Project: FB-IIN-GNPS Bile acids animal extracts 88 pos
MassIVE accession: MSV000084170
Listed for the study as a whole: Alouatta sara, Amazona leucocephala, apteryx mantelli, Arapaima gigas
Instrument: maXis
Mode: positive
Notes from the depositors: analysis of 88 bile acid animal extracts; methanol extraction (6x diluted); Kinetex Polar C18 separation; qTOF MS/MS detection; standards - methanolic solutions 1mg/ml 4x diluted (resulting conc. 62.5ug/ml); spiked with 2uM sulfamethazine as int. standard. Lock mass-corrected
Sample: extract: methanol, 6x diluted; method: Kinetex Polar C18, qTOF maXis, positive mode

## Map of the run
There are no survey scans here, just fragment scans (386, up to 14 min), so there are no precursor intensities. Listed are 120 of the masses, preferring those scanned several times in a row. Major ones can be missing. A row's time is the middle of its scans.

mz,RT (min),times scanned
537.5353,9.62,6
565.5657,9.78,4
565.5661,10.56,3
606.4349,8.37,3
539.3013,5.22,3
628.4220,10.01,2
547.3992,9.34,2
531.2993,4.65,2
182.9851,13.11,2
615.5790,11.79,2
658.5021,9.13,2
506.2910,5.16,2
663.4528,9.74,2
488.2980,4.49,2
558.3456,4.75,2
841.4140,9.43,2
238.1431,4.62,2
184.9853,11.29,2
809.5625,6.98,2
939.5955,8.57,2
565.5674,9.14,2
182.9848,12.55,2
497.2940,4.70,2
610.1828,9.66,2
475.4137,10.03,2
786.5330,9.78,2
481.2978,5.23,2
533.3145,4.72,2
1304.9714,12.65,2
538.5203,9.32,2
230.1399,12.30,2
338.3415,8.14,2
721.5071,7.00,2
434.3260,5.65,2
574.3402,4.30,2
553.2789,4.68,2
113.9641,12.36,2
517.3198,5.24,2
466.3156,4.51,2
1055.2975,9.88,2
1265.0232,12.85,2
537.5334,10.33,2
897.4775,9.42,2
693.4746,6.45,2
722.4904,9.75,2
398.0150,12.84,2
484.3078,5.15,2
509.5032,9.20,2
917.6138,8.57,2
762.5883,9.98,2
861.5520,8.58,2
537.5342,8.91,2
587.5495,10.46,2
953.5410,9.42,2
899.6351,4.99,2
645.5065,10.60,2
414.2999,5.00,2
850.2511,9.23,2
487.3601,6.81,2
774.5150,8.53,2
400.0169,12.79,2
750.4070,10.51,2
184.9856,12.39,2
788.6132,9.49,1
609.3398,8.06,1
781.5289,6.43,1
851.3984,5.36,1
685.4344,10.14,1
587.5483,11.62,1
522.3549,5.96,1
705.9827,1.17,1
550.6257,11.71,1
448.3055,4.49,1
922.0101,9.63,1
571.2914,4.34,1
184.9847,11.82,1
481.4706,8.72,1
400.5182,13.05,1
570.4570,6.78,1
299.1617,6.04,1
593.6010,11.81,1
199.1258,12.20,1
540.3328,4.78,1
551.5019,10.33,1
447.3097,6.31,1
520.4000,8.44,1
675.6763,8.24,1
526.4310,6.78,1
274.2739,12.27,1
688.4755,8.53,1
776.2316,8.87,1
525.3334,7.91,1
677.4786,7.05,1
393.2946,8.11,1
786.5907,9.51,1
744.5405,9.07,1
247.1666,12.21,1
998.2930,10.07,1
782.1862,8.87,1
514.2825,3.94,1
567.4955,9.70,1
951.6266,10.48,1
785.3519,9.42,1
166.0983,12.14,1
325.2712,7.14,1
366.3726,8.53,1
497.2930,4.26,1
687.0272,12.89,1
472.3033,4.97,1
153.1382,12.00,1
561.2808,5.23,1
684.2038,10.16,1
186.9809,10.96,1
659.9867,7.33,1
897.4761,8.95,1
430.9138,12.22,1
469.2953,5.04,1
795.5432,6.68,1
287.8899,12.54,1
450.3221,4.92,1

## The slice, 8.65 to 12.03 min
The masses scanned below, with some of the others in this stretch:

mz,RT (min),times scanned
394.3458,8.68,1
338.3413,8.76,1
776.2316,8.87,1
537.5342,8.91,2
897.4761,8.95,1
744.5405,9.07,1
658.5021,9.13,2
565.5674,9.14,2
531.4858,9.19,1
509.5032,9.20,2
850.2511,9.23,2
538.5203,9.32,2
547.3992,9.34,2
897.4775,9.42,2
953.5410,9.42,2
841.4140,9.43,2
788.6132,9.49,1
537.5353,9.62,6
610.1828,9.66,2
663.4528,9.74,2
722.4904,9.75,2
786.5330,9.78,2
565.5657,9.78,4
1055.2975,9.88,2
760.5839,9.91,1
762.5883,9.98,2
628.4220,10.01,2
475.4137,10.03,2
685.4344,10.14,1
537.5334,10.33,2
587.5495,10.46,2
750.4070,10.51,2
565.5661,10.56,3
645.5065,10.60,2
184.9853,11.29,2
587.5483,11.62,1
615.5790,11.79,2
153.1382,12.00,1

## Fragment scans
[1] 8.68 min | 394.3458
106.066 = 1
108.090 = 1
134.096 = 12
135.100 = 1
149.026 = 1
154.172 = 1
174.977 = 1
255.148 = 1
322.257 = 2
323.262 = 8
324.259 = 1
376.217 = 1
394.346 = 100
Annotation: Best ion formula, uncertain: C28H44N+. Likely class: Benzene and substituted derivatives. This scan alone may not settle the call.
Chance of each structure for C28H43N [M+H]+: DODPA, CC(C)(C)CC(C)(C)c1ccc(Nc2ccc(C(C)(C)CC(C)(C)C)cc2)cc1, p=38% | CCCCCC(C)(C)c1ccc(Nc2ccc(C(C)(C)CCCCC)cc2)cc1, p=13% | CCC(C)(C)C(C)(C)c1ccc(Nc2ccc(C(C)(C)C(C)(C)CC)cc2)cc1, p=6% | CC(C)CCC(C)(C)c1ccc(Nc2ccc(C(C)(C)CC(C)(C)C)cc2)cc1, p=3% | none of these, p=40%

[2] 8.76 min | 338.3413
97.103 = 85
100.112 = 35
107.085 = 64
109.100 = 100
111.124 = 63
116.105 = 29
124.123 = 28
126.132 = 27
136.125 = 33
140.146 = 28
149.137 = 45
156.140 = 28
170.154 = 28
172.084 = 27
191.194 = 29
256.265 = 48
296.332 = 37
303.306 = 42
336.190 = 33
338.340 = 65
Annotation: Peaks explained: 109.100 C8H13+, 107.085 C8H11+. Ion C22H44NO+, likely [M+H]+ of C22H43NO; structure open.

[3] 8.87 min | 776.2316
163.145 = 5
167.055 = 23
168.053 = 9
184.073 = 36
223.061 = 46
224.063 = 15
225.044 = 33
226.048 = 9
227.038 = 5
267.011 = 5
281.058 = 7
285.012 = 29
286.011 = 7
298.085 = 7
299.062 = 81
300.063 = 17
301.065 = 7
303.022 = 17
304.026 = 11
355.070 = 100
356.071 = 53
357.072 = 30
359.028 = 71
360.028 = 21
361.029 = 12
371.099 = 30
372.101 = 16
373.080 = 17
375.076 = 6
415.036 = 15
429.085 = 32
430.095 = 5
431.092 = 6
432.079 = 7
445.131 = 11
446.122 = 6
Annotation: Reads as siloxane background ion.

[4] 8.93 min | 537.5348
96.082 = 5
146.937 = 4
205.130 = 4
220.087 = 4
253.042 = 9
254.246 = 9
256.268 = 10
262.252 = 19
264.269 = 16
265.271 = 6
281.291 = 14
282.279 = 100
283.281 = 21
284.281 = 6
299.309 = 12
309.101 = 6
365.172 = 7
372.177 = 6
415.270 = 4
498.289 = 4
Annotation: Ion C34H69N2O2+, likely [M+H]+ of C34H68N2O2; structure open.
Chance of each structure for C34H68N2O2 [M+H]+: N-[2-(hexadecanoylamino)ethyl]hexadecanamide, CCCCCCCCCCCCCCCC(=O)NCCNC(=O)CCCCCCCCCCCCCCC, p=34% | 2-hexyl-N-[2-(2-hexyldecanoylamino)ethyl]decanamide, CCCCCCCCC(CCCCCC)C(=O)NCCNC(=O)C(CCCCCC)CCCCCCCC, p=5% | none of these, p=61%

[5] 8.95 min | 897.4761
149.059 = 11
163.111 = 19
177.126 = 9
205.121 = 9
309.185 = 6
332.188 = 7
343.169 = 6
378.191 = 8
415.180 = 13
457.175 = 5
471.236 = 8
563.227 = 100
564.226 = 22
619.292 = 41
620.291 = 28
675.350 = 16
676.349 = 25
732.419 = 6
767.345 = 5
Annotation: Fragments: 675.350 C40H51O9+, 619.292 C36H43O9+, 563.227 C32H35O9+, 163.111 C11H15O+. Best ion formula, uncertain: C53H69O12+.
Chance of each structure for C53H68O12 [M+H]+: CC(C)(C)c1cc(CCC(=O)OCC(COC(=O)CCc2ccc(O)cc2)(COC(=O)CCc2ccc(O)cc2)COC(=O)CCc2cc(C(C)(C)C)c(O)c(C(C)(C)C)c2)ccc1O (in silico), p=14% | none of these, p=86%

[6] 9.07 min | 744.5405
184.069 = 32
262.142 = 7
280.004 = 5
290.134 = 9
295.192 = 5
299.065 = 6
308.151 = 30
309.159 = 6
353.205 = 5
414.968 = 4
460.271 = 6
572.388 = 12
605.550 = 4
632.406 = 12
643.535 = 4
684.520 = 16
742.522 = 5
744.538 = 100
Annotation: Precursor loses C2H4O2 to 684.520. Best ion formula, uncertain: C44H74NO8+. This scan alone may not settle the call.

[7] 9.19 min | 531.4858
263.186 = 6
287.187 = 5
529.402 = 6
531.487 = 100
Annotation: The ion is C32H64N2NaO2+. This ion alone may not settle the call.

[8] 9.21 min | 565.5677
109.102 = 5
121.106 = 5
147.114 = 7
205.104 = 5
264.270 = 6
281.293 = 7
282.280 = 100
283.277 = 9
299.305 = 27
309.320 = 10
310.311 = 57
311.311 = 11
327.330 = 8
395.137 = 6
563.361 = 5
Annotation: Best ion formula, uncertain: C36H73N2O2+. This scan alone may not settle the call.

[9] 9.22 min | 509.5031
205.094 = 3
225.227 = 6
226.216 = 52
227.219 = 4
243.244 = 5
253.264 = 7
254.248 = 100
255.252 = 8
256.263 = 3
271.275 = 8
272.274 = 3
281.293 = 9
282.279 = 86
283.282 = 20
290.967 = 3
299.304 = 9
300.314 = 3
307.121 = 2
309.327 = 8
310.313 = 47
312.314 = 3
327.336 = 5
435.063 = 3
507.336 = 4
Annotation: Assigned ions: 282.279 C18H36NO+, 254.248 C16H32NO+, 226.216 C14H28NO+. [M+H]+ of C32H64N2O2; a weak lead is N-[2-(tetradecanoylamino)ethyl]hexadecanamide, CCCCCCCCCCCCCCCC(=O)NCCNC(=O)CCCCCCCCCCCCC or something close to it. Likely class: Fatty Acyls.

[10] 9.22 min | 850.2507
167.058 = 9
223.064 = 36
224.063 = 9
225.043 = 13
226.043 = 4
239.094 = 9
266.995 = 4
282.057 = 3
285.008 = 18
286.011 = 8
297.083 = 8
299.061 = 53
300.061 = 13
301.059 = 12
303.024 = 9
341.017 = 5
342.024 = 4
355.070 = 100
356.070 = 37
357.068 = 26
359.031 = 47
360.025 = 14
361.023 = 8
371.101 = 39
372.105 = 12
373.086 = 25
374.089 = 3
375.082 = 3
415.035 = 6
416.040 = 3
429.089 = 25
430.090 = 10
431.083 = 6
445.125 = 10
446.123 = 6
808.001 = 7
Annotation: Reads as siloxane background ion.

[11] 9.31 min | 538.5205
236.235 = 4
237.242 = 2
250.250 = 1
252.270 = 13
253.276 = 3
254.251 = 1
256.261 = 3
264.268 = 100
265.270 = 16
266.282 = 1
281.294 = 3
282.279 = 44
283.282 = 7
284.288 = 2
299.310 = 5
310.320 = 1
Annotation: Assigned ions: 282.279 C18H36NO+, 264.268 C18H34N+. Level 3: Cer 18:1;O2/16:0 | C34H67NO3 | [M+H]+. Double-bond positions are not determined.

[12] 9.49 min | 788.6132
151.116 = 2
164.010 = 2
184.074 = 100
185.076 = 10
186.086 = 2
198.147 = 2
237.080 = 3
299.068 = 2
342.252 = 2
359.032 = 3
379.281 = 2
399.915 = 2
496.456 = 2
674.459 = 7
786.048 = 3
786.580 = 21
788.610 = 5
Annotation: [M+H]+ of PC 36:1, C44H86NO8P (rule-based lipid annotation).

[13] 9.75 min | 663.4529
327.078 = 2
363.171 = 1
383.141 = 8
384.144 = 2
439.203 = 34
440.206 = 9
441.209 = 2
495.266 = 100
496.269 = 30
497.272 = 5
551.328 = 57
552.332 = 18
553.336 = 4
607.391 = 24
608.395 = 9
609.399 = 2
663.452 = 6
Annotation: Fragments: 551.328 C34H48O4P+, 495.266 C30H40O4P+, 439.203 C26H32O4P+. [M+H]+, C42H63O4P, CC(C)(C)c1ccc(OP(=O)(Oc2ccc(C(C)(C)C)cc2C(C)(C)C)Oc2ccc(C(C)(C)C)cc2C(C)(C)C)c(C(C)(C)C)c1, Tris(2,4-di-tert-butylphenyl)phosphate [level 2] Regioisomers cannot be ruled out by MS2. (Organic acids and derivatives / Organic phosphoric acids and derivatives)

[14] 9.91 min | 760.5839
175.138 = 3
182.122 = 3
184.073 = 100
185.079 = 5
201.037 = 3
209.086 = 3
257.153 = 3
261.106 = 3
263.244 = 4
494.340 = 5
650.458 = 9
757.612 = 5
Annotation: [M+H]+ of PC 34:1, C42H82NO8P (rule-based lipid annotation).

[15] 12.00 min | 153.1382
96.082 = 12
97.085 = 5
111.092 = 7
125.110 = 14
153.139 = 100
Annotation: Precursor loses C3H6 to 111.092. Best ion formula, uncertain: C9H17N2+. This scan alone may not settle the call.

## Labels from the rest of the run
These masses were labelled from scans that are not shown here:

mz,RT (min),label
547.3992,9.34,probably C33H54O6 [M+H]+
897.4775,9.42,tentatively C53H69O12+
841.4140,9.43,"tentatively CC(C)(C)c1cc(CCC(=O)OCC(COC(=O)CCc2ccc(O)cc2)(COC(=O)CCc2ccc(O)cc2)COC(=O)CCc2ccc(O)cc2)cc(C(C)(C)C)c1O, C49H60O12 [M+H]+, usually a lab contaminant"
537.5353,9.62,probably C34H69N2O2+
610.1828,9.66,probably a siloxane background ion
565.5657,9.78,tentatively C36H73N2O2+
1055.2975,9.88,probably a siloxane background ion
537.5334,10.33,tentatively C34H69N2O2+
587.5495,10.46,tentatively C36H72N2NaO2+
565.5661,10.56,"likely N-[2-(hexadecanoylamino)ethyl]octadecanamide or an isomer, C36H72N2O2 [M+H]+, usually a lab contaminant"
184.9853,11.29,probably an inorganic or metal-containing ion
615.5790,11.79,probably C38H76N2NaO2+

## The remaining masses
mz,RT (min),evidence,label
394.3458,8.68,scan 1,tentatively C28H44N+
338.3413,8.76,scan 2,probably C22H43NO [M+H]+
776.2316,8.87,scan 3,probably a siloxane background ion
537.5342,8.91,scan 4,probably C34H68N2O2 [M+H]+
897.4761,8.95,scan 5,tentatively C53H69O12+
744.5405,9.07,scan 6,tentatively C44H74NO8+
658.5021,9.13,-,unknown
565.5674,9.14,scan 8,tentatively C36H73N2O2+
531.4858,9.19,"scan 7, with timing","probably [M+Na]+ of the molecule that gives 509.5032 (C32H64N2O2), usually a lab contaminant"
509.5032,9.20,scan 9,"tentatively N-[2-(tetradecanoylamino)ethyl]hexadecanamide or an isomer, C32H64N2O2 [M+H]+, usually a lab contaminant"
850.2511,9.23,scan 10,probably a siloxane background ion
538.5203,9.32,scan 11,"Cer 18:1;O2/16:0, C34H67NO3 [M+H]+"
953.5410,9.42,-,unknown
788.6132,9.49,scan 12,"PC 36:1, C44H86NO8P [M+H]+"
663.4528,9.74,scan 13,"putatively Tris(2,4-di-tert-butylphenyl)phosphate, C42H63O4P [M+H]+, usually a lab contaminant"
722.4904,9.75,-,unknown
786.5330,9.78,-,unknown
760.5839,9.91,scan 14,"PC 34:1, C42H82NO8P [M+H]+"
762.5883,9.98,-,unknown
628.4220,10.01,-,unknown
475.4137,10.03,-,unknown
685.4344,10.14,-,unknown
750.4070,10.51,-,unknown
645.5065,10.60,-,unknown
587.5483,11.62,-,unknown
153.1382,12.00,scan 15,tentatively C9H17N2+

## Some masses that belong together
- At 9.20 min, 2 masses probably come from one molecule, tentatively N-[2-(tetradecanoylamino)ethyl]hexadecanamide or an isomer (C32H64N2O2), usually a lab contaminant: 509.5032 [M+H]+ and 531.4858 [M+Na]+.